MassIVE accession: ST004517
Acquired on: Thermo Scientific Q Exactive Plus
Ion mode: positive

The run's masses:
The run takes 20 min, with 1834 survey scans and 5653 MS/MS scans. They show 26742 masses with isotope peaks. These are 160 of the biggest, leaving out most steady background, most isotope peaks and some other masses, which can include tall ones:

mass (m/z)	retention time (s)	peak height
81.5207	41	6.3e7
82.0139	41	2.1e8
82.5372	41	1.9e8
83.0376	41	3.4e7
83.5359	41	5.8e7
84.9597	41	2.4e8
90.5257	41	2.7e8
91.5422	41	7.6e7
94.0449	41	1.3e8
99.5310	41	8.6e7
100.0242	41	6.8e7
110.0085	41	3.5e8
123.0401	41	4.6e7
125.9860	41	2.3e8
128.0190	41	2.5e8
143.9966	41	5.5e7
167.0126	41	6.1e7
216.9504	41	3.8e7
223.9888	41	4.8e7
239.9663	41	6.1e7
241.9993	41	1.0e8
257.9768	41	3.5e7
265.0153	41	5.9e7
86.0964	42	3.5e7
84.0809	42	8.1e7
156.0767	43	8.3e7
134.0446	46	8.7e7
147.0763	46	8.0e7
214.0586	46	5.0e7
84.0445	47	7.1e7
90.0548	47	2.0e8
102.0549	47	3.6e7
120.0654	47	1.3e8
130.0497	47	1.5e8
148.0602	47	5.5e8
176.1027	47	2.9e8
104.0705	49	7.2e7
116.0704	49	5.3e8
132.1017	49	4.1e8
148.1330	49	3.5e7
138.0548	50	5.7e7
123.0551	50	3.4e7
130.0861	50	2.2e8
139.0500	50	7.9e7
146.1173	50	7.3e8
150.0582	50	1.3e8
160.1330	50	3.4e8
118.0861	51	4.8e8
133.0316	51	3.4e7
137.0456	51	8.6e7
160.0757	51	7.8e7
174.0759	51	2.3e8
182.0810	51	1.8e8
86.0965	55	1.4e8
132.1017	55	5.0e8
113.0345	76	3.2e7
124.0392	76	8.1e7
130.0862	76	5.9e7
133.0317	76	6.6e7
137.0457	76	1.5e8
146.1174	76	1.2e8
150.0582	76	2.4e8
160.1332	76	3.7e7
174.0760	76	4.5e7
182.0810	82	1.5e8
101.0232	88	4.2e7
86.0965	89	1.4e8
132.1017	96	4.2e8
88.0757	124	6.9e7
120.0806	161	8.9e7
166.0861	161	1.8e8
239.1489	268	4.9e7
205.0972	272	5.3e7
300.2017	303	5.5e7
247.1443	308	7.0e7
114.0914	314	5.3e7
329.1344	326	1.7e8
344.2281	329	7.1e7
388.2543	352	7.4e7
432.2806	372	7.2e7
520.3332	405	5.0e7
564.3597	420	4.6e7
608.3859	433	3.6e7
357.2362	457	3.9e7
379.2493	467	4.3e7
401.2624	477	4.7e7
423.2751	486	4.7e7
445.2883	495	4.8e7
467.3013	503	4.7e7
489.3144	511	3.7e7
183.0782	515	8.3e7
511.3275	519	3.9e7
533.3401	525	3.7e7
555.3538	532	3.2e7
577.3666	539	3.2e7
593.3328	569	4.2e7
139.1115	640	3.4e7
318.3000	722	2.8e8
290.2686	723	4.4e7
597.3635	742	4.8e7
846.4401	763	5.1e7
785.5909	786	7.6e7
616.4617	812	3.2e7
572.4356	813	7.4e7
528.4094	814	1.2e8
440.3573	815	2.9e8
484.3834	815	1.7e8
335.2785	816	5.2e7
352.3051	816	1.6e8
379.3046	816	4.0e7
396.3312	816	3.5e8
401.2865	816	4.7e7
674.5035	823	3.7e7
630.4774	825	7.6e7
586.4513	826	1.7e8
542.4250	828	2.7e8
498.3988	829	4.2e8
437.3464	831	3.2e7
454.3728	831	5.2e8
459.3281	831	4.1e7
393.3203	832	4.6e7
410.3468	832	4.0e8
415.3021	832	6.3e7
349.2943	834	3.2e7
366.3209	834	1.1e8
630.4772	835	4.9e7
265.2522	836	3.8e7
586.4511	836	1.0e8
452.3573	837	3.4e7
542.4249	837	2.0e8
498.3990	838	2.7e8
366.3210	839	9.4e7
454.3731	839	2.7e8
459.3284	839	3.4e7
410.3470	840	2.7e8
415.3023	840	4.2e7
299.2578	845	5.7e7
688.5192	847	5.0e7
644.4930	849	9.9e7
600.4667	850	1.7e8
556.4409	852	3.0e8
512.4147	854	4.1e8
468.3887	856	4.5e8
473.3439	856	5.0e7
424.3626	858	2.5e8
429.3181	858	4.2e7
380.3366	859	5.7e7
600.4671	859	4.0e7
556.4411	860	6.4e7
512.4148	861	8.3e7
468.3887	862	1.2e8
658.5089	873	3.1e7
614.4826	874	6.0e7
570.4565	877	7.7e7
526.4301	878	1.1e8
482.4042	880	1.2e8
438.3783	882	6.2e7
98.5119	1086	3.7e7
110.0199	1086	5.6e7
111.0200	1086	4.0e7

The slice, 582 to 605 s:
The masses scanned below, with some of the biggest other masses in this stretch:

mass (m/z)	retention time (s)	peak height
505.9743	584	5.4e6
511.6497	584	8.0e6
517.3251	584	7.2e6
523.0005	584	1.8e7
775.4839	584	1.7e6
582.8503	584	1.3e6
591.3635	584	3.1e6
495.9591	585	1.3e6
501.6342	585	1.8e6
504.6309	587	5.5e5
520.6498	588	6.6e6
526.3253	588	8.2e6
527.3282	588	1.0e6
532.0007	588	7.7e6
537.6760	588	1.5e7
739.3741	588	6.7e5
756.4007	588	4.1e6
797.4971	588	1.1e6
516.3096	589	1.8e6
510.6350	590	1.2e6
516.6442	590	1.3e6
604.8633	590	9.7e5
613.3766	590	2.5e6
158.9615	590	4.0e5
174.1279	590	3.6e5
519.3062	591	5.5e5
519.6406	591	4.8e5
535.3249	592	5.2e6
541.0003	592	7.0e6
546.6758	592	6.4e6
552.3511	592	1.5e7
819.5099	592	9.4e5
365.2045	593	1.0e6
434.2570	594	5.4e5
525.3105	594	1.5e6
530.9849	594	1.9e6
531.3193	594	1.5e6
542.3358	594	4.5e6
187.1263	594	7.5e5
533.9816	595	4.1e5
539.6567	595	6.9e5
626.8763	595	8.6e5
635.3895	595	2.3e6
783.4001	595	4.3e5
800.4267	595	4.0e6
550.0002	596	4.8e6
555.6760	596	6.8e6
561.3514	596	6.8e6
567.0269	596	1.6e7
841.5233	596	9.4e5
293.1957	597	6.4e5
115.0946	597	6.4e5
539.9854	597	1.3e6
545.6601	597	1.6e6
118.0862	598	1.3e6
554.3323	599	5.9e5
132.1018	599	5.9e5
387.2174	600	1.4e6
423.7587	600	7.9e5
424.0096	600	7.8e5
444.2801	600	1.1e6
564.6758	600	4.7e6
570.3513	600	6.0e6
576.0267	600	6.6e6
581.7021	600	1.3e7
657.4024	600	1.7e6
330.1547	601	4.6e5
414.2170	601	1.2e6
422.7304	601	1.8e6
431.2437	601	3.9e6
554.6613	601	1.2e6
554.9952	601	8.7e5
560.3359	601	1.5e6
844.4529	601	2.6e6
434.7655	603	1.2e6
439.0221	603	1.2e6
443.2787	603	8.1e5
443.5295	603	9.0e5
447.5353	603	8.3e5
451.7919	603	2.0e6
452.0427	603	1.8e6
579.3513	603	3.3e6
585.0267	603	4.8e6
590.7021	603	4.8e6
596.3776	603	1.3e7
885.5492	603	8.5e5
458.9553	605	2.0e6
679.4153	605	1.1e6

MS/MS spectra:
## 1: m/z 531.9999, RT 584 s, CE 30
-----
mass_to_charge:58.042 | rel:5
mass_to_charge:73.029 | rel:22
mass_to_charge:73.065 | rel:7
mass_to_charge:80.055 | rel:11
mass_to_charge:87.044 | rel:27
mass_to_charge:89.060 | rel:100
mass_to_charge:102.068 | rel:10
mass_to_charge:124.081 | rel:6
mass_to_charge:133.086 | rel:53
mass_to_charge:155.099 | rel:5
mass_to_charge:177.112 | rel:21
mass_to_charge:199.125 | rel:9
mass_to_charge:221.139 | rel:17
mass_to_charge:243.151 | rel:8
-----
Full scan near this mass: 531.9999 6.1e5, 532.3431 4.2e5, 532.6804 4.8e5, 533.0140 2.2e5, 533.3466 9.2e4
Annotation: Likely multiply charged ion. Another ion of the same compound would help confirm this. (p = 0.90) The spectrum may be mixed.

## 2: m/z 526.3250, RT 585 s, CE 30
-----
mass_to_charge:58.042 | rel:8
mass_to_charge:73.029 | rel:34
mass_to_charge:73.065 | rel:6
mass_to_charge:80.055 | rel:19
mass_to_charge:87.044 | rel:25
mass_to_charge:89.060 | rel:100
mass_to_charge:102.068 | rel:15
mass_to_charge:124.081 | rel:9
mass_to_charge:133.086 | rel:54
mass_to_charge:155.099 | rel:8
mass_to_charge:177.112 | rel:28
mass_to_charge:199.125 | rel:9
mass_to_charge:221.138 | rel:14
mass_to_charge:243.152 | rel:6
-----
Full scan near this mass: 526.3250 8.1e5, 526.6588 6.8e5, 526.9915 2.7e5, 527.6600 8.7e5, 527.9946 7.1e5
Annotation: Likely multiply charged ion. Another ion of the same compound would help confirm this. (p = 0.90) The spectrum may be mixed.

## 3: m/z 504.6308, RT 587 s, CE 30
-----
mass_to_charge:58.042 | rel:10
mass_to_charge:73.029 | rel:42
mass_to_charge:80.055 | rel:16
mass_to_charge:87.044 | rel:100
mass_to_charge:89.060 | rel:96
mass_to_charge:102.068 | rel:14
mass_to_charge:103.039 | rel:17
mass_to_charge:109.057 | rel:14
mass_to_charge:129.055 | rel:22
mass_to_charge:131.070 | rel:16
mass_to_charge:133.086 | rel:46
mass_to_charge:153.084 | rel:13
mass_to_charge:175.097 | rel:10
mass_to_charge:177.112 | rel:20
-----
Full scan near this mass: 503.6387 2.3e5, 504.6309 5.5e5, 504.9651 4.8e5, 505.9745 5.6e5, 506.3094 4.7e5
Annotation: Small ions: 131.070 C6H11O3+, 129.055 C6H9O3+, 103.039 C4H7O3+, 89.060 C4H9O2+, 87.044 C4H7O2+, 73.029 C3H5O2+. Possible markers: 89.060 (polyethylene glycol unit). The spectrum may be mixed.

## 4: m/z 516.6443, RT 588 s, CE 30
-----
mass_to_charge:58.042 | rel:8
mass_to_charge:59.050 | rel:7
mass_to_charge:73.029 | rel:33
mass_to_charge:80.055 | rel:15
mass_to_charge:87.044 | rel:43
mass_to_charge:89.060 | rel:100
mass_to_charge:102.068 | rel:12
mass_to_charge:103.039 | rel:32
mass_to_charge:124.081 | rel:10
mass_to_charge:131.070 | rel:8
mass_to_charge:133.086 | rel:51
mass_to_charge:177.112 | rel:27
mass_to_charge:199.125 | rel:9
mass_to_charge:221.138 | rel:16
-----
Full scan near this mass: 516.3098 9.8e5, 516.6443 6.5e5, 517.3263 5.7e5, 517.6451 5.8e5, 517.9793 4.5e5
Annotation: Small ions: 131.070 C6H11O3+, 103.039 C4H7O3+, 89.060 C4H9O2+, 87.044 C4H7O2+, 73.029 C3H5O2+, 59.050 C3H7O+. Possible markers: 89.060 (polyethylene glycol unit). The spectrum may be mixed.

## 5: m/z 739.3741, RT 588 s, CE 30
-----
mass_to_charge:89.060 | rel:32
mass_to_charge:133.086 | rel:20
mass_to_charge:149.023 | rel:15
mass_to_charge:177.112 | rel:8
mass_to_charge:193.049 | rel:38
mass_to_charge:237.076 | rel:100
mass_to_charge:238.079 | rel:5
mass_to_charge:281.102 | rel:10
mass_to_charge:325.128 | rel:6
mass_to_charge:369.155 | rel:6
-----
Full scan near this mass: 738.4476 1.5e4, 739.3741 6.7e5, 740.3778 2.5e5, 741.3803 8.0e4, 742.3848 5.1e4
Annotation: Ion formula probably C34H59O17+. (p = 0.66).
Peaks:
- 89.060 = C4H9O2+
- 149.023 = C8H5O3+
- 177.112 = C8H17O4+
- 193.049 = C10H9O4+
- 237.076 = C12H13O5+
- 281.102 = C14H17O6+
- 325.128 = C16H21O7+
- 369.155 = C18H25O8+

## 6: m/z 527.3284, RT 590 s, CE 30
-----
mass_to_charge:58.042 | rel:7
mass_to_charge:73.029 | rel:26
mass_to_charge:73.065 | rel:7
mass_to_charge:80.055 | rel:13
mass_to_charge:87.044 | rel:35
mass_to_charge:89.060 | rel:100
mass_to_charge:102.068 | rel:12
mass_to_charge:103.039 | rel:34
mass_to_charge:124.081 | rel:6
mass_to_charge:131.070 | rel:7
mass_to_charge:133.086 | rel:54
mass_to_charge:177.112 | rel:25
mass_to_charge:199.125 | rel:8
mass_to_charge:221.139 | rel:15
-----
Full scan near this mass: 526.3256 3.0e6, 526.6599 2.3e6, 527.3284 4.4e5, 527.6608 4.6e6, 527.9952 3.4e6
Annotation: Small ions: 131.070 C6H11O3+, 103.039 C4H7O3+, 89.060 C4H9O2+, 87.044 C4H7O2+, 73.065 C4H9O+, 73.029 C3H5O2+. Possible markers: 89.060 (polyethylene glycol unit). The spectrum may be mixed.

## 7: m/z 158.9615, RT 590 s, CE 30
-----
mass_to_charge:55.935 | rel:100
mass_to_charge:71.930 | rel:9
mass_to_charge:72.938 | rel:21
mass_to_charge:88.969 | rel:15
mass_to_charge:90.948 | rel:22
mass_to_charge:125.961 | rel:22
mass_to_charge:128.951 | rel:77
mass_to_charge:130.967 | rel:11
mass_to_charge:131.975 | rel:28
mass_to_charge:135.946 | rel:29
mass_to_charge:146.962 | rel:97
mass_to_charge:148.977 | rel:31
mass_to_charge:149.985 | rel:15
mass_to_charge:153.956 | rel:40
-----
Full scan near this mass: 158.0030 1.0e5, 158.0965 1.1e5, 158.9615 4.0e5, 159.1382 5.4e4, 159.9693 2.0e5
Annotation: Likely salt cluster ion. (p = 0.80)

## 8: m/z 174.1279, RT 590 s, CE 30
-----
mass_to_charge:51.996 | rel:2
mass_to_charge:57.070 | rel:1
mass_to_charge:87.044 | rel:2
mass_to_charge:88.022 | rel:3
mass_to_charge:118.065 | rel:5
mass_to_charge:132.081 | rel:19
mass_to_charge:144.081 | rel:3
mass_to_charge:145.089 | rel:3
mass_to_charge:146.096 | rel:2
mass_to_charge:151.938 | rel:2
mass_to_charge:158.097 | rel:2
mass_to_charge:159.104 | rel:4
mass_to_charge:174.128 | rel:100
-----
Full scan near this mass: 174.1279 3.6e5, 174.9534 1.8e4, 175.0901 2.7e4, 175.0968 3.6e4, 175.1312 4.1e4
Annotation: [M+H]+ of C12H15N; best candidate, uncertain: 2,2,4-Trimethyl-1,2-dihydroquinoline, CC1=CC(C)(C)Nc2ccccc21. (p = 0.64). Class: Quinolines and derivatives.
Candidates for C12H15N [M+H]+, with the chance of each:
- 2,2,4-Trimethyl-1,2-dihydroquinoline, CC1=CC(C)(C)Nc2ccccc21: 64%
- none of these: 36%
Peaks:
- 57.070 = C4H9+ (loss of C8H7N)
- 118.065 = C8H8N+ (loss of C4H8)
- 132.081 = C9H10N+ (loss of C3H6)
- 144.081 = C10H10N+ (loss of C2H6)
- 145.089 = C10H11N+•
- 146.096 = C10H12N+ (loss of C2H4)
- 158.097 = C11H12N+ (loss of CH4)
- 159.104 = C11H13N+•
- 174.128 = C12H16N+ precursor

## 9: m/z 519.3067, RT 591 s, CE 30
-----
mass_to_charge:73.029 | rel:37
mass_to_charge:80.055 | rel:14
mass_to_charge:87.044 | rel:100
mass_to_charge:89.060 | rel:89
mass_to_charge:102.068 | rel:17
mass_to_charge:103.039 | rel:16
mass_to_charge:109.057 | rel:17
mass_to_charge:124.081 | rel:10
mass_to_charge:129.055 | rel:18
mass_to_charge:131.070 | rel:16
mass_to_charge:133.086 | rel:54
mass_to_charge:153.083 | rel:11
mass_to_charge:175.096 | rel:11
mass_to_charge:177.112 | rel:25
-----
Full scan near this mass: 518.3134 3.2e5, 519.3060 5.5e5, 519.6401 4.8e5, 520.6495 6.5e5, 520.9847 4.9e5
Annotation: Ion formula probably C28H43N2O7+. The call may need more than this one scan. (p = 0.74) The spectrum may be mixed.
Candidates for C28H42N2O7 [M+H]+, with the chance of each:
- CC(C)(c1ccc(OCC(O)CO)cc1)c1ccc(OCC(O)COC(=O)NCCCCCCN)cc1 (in silico): 14%
- none of these: 86%
Peaks:
- 73.029 = C3H5O2+
- 87.044 = C4H7O2+
- 103.039 = C4H7O3+
- 129.055 = C6H9O3+
- 131.070 = C6H11O3+
- 175.096 = C8H15O4+

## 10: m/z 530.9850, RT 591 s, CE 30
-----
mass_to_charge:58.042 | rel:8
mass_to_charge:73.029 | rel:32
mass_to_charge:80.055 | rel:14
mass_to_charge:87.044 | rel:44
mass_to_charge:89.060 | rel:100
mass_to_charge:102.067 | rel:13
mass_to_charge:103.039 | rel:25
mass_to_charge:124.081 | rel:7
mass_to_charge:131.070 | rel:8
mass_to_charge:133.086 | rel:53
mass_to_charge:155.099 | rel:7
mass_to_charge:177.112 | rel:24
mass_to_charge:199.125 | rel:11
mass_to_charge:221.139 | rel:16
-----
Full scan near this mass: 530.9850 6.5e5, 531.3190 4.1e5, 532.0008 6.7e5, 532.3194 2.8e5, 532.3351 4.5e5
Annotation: Small ions: 131.070 C6H11O3+, 103.039 C4H7O3+, 89.060 C4H9O2+, 87.044 C4H7O2+, 73.029 C3H5O2+. Possible markers: 89.060 (polyethylene glycol unit). The spectrum may be mixed.

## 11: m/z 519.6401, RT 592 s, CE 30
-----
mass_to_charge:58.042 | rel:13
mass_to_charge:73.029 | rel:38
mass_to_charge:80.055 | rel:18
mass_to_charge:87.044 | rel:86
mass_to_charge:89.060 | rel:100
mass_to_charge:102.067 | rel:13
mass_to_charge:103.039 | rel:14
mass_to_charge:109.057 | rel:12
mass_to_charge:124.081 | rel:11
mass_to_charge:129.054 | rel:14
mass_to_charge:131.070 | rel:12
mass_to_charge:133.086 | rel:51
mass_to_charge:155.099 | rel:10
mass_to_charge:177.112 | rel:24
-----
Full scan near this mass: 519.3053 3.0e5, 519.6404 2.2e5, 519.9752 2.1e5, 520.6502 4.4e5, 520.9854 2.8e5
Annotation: Small ions: 131.070 C6H11O3+, 103.039 C4H7O3+, 89.060 C4H9O2+, 87.044 C4H7O2+, 73.029 C3H5O2+. Possible markers: 89.060 (polyethylene glycol unit). The spectrum may be mixed.

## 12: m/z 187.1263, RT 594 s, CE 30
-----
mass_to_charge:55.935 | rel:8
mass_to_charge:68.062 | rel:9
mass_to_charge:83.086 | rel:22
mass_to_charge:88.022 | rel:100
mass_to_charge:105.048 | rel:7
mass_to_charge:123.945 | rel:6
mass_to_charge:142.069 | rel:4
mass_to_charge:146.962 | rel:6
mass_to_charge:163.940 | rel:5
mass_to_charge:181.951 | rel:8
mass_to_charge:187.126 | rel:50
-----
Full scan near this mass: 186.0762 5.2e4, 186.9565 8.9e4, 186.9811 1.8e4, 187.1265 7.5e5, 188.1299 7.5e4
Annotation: Tentatively 3-cyclohexyl-1,1-dimethylthiourea, CN(C)C(=S)NC1CCCCC1 or a related isomer (C9H18N2S, [M+H]+). (p = 0.52).
Candidates for C9H18N2S [M+H]+, with the chance of each:
- 3-cyclohexyl-1,1-dimethylthiourea, CN(C)C(=S)NC1CCCCC1: 47%
- none of these: 53%
Peaks:
- 83.086 = C6H11+ (loss of C3H8N2S)
- 88.022 = C3H6NS+ (loss of C6H13N)
- 105.048 = C3H9N2S+ (loss of C6H10)
- 142.069 = C7H12NS+ (loss of C2H7N)
- 187.126 = C9H19N2S+ precursor

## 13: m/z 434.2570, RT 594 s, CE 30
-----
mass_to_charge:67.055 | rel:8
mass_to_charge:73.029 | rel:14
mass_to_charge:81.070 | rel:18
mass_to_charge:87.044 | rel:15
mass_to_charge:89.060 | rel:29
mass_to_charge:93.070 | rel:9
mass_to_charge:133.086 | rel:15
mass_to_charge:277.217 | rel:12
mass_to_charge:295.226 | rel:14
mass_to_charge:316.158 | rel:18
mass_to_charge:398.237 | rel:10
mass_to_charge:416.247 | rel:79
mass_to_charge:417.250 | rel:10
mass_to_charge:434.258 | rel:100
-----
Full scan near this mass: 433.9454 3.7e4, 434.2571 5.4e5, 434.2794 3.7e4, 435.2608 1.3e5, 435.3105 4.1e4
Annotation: Ion C21H40NO6S+, likely [M+H]+ of C21H39NO6S; structure open. (p = 0.82).
Peaks:
- 67.055 = C5H7+
- 73.029 = C3H5O2+
- 81.070 = C6H9+
- 87.044 = C4H7O2+
- 93.070 = C7H9+
- 277.217 = C18H29O2+
- 295.226 = C18H31O3+ (loss of C3H9NO3S)
- 316.158 = C15H26NO4S+ (loss of C6H14O2)
- 398.237 = C21H36NO4S+ (loss of 2 H2O)
- 416.247 = C21H38NO5S+ (loss of H2O)
- 434.258 = C21H40NO6S+ precursor

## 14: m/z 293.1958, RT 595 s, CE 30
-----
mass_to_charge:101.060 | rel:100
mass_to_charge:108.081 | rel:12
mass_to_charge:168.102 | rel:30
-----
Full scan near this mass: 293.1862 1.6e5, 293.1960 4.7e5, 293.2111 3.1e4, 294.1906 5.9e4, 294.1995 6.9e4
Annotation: Ion C14H29O6+, likely [M+H]+ of C14H28O6; structure open. This scan alone may not settle the call. (p = 0.92).
Peaks:
- 101.060 = C5H9O2+ (loss of C9H20O4)

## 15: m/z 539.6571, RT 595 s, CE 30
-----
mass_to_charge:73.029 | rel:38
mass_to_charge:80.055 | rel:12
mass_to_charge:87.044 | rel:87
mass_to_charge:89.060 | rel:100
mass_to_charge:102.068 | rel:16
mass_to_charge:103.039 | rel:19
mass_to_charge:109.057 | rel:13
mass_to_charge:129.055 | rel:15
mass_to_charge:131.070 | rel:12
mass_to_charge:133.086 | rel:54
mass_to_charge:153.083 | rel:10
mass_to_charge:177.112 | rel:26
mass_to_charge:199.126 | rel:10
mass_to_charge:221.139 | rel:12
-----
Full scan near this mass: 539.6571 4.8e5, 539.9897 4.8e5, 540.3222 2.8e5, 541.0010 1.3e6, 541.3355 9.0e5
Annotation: Small ions: 131.070 C6H11O3+, 129.055 C6H9O3+, 103.039 C4H7O3+, 89.060 C4H9O2+, 87.044 C4H7O2+, 73.029 C3H5O2+. Possible markers: 89.060 (polyethylene glycol unit). The spectrum may be mixed.

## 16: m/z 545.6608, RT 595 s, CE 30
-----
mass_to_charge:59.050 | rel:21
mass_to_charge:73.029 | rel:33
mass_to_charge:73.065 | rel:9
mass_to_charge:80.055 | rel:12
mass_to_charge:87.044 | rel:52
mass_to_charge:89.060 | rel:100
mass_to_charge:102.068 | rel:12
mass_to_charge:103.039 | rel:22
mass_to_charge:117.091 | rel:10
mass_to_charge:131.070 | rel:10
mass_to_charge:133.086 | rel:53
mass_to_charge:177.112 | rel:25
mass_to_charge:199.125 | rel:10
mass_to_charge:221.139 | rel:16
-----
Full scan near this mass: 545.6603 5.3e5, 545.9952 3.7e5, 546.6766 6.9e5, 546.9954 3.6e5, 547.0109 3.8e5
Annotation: Small ions: 131.070 C6H11O3+, 117.091 C6H13O2+, 103.039 C4H7O3+, 89.060 C4H9O2+, 87.044 C4H7O2+, 73.065 C4H9O+, 73.029 C3H5O2+, 59.050 C3H7O+. Possible markers: 89.060 (polyethylene glycol unit). The spectrum may be mixed.

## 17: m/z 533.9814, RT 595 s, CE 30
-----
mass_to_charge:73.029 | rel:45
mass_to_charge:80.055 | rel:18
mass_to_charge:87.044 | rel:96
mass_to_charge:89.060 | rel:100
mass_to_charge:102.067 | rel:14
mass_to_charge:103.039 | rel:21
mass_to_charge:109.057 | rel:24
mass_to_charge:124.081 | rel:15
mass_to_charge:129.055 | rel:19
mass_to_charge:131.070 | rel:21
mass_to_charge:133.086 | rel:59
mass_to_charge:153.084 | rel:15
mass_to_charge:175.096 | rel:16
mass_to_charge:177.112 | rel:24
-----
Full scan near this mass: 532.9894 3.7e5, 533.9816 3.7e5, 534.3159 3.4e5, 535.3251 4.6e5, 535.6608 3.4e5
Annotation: Small ions: 131.070 C6H11O3+, 129.055 C6H9O3+, 103.039 C4H7O3+, 89.060 C4H9O2+, 87.044 C4H7O2+, 73.029 C3H5O2+. Possible markers: 89.060 (polyethylene glycol unit). The spectrum may be mixed.

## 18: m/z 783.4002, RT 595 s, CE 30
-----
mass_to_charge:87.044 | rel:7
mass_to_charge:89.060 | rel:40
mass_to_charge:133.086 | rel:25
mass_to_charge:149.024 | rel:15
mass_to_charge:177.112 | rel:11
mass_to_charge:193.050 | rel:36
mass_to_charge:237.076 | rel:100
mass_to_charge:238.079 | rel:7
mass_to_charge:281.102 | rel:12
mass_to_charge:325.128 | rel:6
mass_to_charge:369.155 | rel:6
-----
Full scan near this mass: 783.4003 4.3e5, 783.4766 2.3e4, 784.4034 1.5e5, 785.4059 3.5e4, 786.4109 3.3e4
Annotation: Small ions: 89.060 C4H9O2+, 87.044 C4H7O2+. Possible markers: 89.060 (polyethylene glycol unit).

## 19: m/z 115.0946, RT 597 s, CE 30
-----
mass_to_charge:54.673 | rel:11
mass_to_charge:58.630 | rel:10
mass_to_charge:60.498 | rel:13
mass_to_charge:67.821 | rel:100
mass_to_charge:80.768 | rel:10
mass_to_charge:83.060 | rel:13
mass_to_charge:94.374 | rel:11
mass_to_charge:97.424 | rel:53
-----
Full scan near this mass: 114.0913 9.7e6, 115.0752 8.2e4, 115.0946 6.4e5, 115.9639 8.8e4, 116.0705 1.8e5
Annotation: Ion formula probably C6H12NO+. What was isolated is the M+1 isotope of that ion.

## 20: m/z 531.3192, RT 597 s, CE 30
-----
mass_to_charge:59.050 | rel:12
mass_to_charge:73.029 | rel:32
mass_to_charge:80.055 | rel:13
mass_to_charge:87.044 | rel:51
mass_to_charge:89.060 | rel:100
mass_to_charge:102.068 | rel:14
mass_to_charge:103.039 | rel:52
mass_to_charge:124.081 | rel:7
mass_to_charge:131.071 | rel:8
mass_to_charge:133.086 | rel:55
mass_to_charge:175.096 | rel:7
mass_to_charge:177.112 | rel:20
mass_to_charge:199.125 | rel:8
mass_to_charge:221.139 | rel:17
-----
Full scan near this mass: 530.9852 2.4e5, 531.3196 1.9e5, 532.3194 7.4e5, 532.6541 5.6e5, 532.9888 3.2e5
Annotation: Small ions: 131.071 C6H11O3+, 103.039 C4H7O3+, 89.060 C4H9O2+, 87.044 C4H7O2+, 73.029 C3H5O2+, 59.050 C3H7O+. Possible markers: 89.060 (polyethylene glycol unit). The spectrum may be mixed.

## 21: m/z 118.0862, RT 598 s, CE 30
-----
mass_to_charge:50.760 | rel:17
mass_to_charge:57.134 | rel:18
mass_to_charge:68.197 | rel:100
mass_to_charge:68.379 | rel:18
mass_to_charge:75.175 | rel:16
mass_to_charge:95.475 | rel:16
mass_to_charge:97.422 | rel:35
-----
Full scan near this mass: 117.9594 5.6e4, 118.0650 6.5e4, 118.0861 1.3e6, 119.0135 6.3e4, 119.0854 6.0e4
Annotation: Ion formula probably C5H12NO2+. This scan alone may not settle the call. Much of the strong signal is not assigned to this ion.

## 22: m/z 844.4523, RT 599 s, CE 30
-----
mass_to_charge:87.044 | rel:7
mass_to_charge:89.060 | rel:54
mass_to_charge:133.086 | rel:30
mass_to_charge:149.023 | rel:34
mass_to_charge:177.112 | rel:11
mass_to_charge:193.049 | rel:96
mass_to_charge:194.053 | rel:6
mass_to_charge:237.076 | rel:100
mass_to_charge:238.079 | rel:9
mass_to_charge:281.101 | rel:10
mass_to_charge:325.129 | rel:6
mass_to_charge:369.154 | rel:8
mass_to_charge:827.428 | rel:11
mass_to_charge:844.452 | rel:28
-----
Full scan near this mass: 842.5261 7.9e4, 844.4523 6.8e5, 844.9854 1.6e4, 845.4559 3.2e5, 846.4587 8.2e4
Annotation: Mass differences fit NH3 to 827.428. Small ions: 89.060 C4H9O2+, 87.044 C4H7O2+. Possible markers: 89.060 (polyethylene glycol unit).

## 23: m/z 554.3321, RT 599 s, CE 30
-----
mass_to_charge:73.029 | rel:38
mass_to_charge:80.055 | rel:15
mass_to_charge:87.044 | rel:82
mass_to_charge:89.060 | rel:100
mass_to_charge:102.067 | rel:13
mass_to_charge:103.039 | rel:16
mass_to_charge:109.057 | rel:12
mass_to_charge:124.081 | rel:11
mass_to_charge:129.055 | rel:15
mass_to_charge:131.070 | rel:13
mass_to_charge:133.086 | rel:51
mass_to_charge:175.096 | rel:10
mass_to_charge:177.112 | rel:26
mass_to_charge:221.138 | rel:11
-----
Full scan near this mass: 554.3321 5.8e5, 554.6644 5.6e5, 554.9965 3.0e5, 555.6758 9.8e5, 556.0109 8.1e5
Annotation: Small ions: 131.070 C6H11O3+, 129.055 C6H9O3+, 103.039 C4H7O3+, 89.060 C4H9O2+, 87.044 C4H7O2+, 73.029 C3H5O2+. Possible markers: 89.060 (polyethylene glycol unit). The spectrum may be mixed.

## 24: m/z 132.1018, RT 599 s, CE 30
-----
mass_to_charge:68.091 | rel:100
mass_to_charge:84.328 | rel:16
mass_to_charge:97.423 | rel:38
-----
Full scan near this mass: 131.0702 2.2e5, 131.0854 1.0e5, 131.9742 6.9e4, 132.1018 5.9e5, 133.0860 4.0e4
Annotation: Ion formula C6H14NO2+; adduct and structure open. This scan alone may not settle the call. Much of the strong signal is not assigned to this ion.

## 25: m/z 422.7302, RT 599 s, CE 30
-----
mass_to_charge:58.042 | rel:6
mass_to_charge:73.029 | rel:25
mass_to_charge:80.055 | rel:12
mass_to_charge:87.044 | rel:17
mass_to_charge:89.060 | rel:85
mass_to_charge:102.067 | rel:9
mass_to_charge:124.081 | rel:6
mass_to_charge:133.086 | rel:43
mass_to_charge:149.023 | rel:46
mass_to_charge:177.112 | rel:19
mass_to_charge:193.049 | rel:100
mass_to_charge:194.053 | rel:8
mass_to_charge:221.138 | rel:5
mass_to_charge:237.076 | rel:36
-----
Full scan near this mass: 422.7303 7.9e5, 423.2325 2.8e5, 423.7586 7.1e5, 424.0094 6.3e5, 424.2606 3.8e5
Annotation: Small ions: 89.060 C4H9O2+, 87.044 C4H7O2+, 73.029 C3H5O2+. Possible markers: 89.060 (polyethylene glycol unit).

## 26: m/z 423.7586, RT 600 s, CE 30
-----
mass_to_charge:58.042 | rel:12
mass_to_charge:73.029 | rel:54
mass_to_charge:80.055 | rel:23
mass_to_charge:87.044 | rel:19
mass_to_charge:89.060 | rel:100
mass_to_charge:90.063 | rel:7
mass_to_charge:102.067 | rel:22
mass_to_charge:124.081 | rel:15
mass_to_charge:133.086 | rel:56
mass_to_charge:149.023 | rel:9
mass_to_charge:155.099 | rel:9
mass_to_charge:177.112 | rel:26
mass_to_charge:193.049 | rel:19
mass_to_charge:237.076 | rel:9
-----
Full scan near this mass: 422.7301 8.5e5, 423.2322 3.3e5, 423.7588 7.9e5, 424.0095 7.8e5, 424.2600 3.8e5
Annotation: Small ions: 89.060 C4H9O2+, 87.044 C4H7O2+, 73.029 C3H5O2+. Possible markers: 89.060 (polyethylene glycol unit). The spectrum may be mixed.

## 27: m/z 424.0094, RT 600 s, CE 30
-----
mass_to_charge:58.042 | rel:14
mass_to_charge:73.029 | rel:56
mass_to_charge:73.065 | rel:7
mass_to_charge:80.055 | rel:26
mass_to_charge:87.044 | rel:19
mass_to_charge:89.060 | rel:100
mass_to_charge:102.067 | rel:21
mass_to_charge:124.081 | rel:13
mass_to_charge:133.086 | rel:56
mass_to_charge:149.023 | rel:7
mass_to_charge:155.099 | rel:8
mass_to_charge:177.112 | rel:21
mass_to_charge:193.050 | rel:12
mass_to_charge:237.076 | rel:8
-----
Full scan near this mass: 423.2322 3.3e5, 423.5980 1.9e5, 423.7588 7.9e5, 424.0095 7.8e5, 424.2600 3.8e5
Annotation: Small ions: 89.060 C4H9O2+, 87.044 C4H7O2+, 73.065 C4H9O+, 73.029 C3H5O2+. Possible markers: 89.060 (polyethylene glycol unit). The spectrum may be mixed.

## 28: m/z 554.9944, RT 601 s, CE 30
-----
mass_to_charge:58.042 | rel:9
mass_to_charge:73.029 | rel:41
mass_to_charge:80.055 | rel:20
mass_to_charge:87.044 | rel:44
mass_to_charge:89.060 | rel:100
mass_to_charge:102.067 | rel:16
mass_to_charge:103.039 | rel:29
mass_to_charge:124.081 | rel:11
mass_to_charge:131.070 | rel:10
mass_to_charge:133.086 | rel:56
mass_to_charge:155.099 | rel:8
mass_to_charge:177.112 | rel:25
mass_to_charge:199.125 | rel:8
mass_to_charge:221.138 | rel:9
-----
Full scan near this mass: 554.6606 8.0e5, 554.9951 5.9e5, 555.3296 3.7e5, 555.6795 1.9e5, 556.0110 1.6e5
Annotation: Small ions: 131.070 C6H11O3+, 103.039 C4H7O3+, 89.060 C4H9O2+, 87.044 C4H7O2+, 73.029 C3H5O2+. Possible markers: 89.060 (polyethylene glycol unit). The spectrum may be mixed.

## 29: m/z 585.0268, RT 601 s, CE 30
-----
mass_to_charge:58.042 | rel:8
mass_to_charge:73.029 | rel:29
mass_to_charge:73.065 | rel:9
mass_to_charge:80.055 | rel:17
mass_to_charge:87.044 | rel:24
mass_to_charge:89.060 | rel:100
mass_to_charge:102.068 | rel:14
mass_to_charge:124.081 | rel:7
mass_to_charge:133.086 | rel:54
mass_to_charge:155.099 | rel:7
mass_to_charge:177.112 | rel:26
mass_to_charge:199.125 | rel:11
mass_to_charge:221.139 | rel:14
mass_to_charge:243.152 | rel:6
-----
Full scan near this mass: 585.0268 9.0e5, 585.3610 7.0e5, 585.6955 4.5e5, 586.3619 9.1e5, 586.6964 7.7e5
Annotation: Likely multiply charged ion. Another ion of the same compound would help confirm this. (p = 0.90) The spectrum may be mixed.

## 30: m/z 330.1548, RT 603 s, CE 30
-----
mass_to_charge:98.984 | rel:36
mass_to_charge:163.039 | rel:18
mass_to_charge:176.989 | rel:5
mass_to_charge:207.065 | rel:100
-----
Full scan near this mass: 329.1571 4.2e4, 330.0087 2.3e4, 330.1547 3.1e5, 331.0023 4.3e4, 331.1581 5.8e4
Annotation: Ion formula C15H24NO7+; adduct and structure open. Another ion of the same compound would help confirm this. Much of the strong signal is not assigned to this ion.

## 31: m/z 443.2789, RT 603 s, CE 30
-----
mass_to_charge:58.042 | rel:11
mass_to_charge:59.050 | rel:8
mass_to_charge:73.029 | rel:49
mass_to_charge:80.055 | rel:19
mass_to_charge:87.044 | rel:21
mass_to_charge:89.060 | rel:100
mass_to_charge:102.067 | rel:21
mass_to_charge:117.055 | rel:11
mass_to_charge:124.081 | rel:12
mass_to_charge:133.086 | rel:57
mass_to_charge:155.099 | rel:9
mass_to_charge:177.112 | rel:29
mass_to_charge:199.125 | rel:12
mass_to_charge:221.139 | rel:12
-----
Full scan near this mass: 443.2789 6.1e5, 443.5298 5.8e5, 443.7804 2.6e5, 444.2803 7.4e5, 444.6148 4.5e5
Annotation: Small ions: 117.055 C5H9O3+, 89.060 C4H9O2+, 87.044 C4H7O2+, 73.029 C3H5O2+, 59.050 C3H7O+. Possible markers: 89.060 (polyethylene glycol unit). The spectrum may be mixed.

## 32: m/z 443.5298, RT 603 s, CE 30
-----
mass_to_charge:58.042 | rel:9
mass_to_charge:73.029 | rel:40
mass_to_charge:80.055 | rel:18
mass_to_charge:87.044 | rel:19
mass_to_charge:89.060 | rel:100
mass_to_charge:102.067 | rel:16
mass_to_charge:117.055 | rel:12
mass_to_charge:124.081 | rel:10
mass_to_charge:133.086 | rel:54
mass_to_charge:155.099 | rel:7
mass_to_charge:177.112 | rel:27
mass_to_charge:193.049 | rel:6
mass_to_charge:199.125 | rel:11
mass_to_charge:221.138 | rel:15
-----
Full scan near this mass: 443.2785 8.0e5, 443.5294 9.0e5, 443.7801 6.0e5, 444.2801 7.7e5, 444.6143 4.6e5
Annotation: Small ions: 117.055 C5H9O3+, 89.060 C4H9O2+, 87.044 C4H7O2+, 73.029 C3H5O2+. Possible markers: 89.060 (polyethylene glycol unit). The spectrum may be mixed.

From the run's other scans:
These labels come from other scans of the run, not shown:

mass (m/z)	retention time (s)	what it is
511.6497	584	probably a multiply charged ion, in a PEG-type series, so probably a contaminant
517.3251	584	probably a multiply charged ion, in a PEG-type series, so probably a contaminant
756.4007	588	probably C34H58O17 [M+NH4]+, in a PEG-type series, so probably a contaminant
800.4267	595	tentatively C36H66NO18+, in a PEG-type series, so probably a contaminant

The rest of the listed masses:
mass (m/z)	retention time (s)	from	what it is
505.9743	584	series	probably a PEG-type polymer or detergent, one of a series 44.026 Da apart in neutral mass
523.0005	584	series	probably a PEG-type polymer or detergent, one of a series 44.026 Da apart in neutral mass
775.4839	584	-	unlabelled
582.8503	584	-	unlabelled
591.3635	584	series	probably a PEG-type polymer or detergent, one of a series 44.026 Da apart in neutral mass
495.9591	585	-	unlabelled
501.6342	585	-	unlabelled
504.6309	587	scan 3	unlabelled
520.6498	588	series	probably a PEG-type polymer or detergent, one of a series 44.026 Da apart in neutral mass
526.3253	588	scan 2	probably a multiply charged ion, in a PEG-type series, so probably a contaminant
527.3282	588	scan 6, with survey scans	probably an isotope peak of 526.3253
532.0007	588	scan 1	probably a multiply charged ion, in a PEG-type series, so probably a contaminant
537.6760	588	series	probably a PEG-type polymer or detergent, one of a series 44.026 Da apart in neutral mass
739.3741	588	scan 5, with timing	probably [M+H]+ of the molecule that gives 756.4007 (C34H58O17), in a PEG-type series, so probably a contaminant
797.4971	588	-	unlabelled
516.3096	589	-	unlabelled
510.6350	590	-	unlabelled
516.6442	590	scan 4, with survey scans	probably an isotope peak of 516.3096
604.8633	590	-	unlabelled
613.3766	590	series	probably a PEG-type polymer or detergent, one of a series 44.026 Da apart in neutral mass
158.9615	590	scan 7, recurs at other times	probably a salt cluster ion (perhaps background, or a peak's tail)
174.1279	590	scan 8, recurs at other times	tentatively 2,2,4-Trimethyl-1,2-dihydroquinoline, C12H15N [M+H]+, usually a lab contaminant (perhaps background, or a peak's tail)
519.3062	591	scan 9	tentatively C28H43N2O7+ (the spectrum may be mixed)
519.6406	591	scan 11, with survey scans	probably an isotope peak of 519.3062
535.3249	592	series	probably a PEG-type polymer or detergent, one of a series 44.026 Da apart in neutral mass
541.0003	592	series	probably a PEG-type polymer or detergent, one of a series 44.026 Da apart in neutral mass
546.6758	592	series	probably a PEG-type polymer or detergent, one of a series 44.026 Da apart in neutral mass
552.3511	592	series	probably a PEG-type polymer or detergent, one of a series 44.026 Da apart in neutral mass
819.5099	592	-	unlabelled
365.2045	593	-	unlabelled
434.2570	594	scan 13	probably C21H39NO6S [M+H]+
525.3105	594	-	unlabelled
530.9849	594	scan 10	unlabelled
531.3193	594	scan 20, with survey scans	probably an isotope peak of 530.9849
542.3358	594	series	probably a PEG-type polymer or detergent, one of a series 44.026 Da apart in neutral mass
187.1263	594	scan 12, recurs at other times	tentatively 3-cyclohexyl-1,1-dimethylthiourea or an isomer, C9H18N2S [M+H]+ (perhaps background, or a peak's tail)
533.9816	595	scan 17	unlabelled
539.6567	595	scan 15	unlabelled
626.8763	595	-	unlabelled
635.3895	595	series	probably a PEG-type polymer or detergent, one of a series 44.026 Da apart in neutral mass
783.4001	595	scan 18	unlabelled
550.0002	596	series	probably a PEG-type polymer or detergent, one of a series 44.026 Da apart in neutral mass
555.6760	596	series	probably a PEG-type polymer or detergent, one of a series 44.026 Da apart in neutral mass
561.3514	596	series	probably a PEG-type polymer or detergent, one of a series 44.026 Da apart in neutral mass
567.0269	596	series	probably a PEG-type polymer or detergent, one of a series 44.026 Da apart in neutral mass
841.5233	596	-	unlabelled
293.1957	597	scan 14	probably C14H28O6 [M+H]+
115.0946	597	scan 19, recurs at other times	perhaps an isotope peak of C6H12NO+ (perhaps background, or a peak's tail)
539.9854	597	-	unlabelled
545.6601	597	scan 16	unlabelled
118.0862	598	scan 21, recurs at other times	tentatively C5H12NO2+ (the spectrum may be mixed) (perhaps background, or a peak's tail)
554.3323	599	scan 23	unlabelled
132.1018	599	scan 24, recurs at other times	probably C6H14NO2+ (the spectrum may be mixed) (perhaps background, or a peak's tail)
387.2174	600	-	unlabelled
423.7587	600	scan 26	unlabelled
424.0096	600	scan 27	unlabelled
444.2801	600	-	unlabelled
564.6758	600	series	probably a PEG-type polymer or detergent, one of a series 44.026 Da apart in neutral mass
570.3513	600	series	probably a PEG-type polymer or detergent, one of a series 44.026 Da apart in neutral mass
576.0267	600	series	probably a PEG-type polymer or detergent, one of a series 44.026 Da apart in neutral mass
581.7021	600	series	probably a PEG-type polymer or detergent, one of a series 44.026 Da apart in neutral mass
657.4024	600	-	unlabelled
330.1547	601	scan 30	probably C15H24NO7+ (the spectrum may be mixed)
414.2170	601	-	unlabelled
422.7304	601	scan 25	unlabelled
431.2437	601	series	probably a PEG-type polymer or detergent, one of a series 44.026 Da apart in neutral mass
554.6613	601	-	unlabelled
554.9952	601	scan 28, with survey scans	probably an isotope peak of 554.6613
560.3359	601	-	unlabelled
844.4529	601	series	probably a PEG-type polymer or detergent, one of a series 44.026 Da apart in neutral mass
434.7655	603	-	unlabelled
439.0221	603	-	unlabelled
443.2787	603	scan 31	unlabelled
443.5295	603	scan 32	unlabelled
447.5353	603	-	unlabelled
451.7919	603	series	probably a PEG-type polymer or detergent, one of a series 44.026 Da apart in neutral mass
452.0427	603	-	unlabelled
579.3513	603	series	probably a PEG-type polymer or detergent, one of a series 44.026 Da apart in neutral mass
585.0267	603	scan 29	probably a multiply charged ion, in a PEG-type series, so probably a contaminant
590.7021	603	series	probably a PEG-type polymer or detergent, one of a series 44.026 Da apart in neutral mass
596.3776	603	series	probably a PEG-type polymer or detergent, one of a series 44.026 Da apart in neutral mass
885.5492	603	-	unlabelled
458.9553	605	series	probably a PEG-type polymer or detergent, one of a series 44.026 Da apart in neutral mass
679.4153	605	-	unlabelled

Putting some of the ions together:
- At 588 s, 2 masses probably come from one molecule, C34H58O17, in a PEG-type series, so probably a contaminant: 756.4007 [M+NH4]+ and 739.3741 [M+H]+.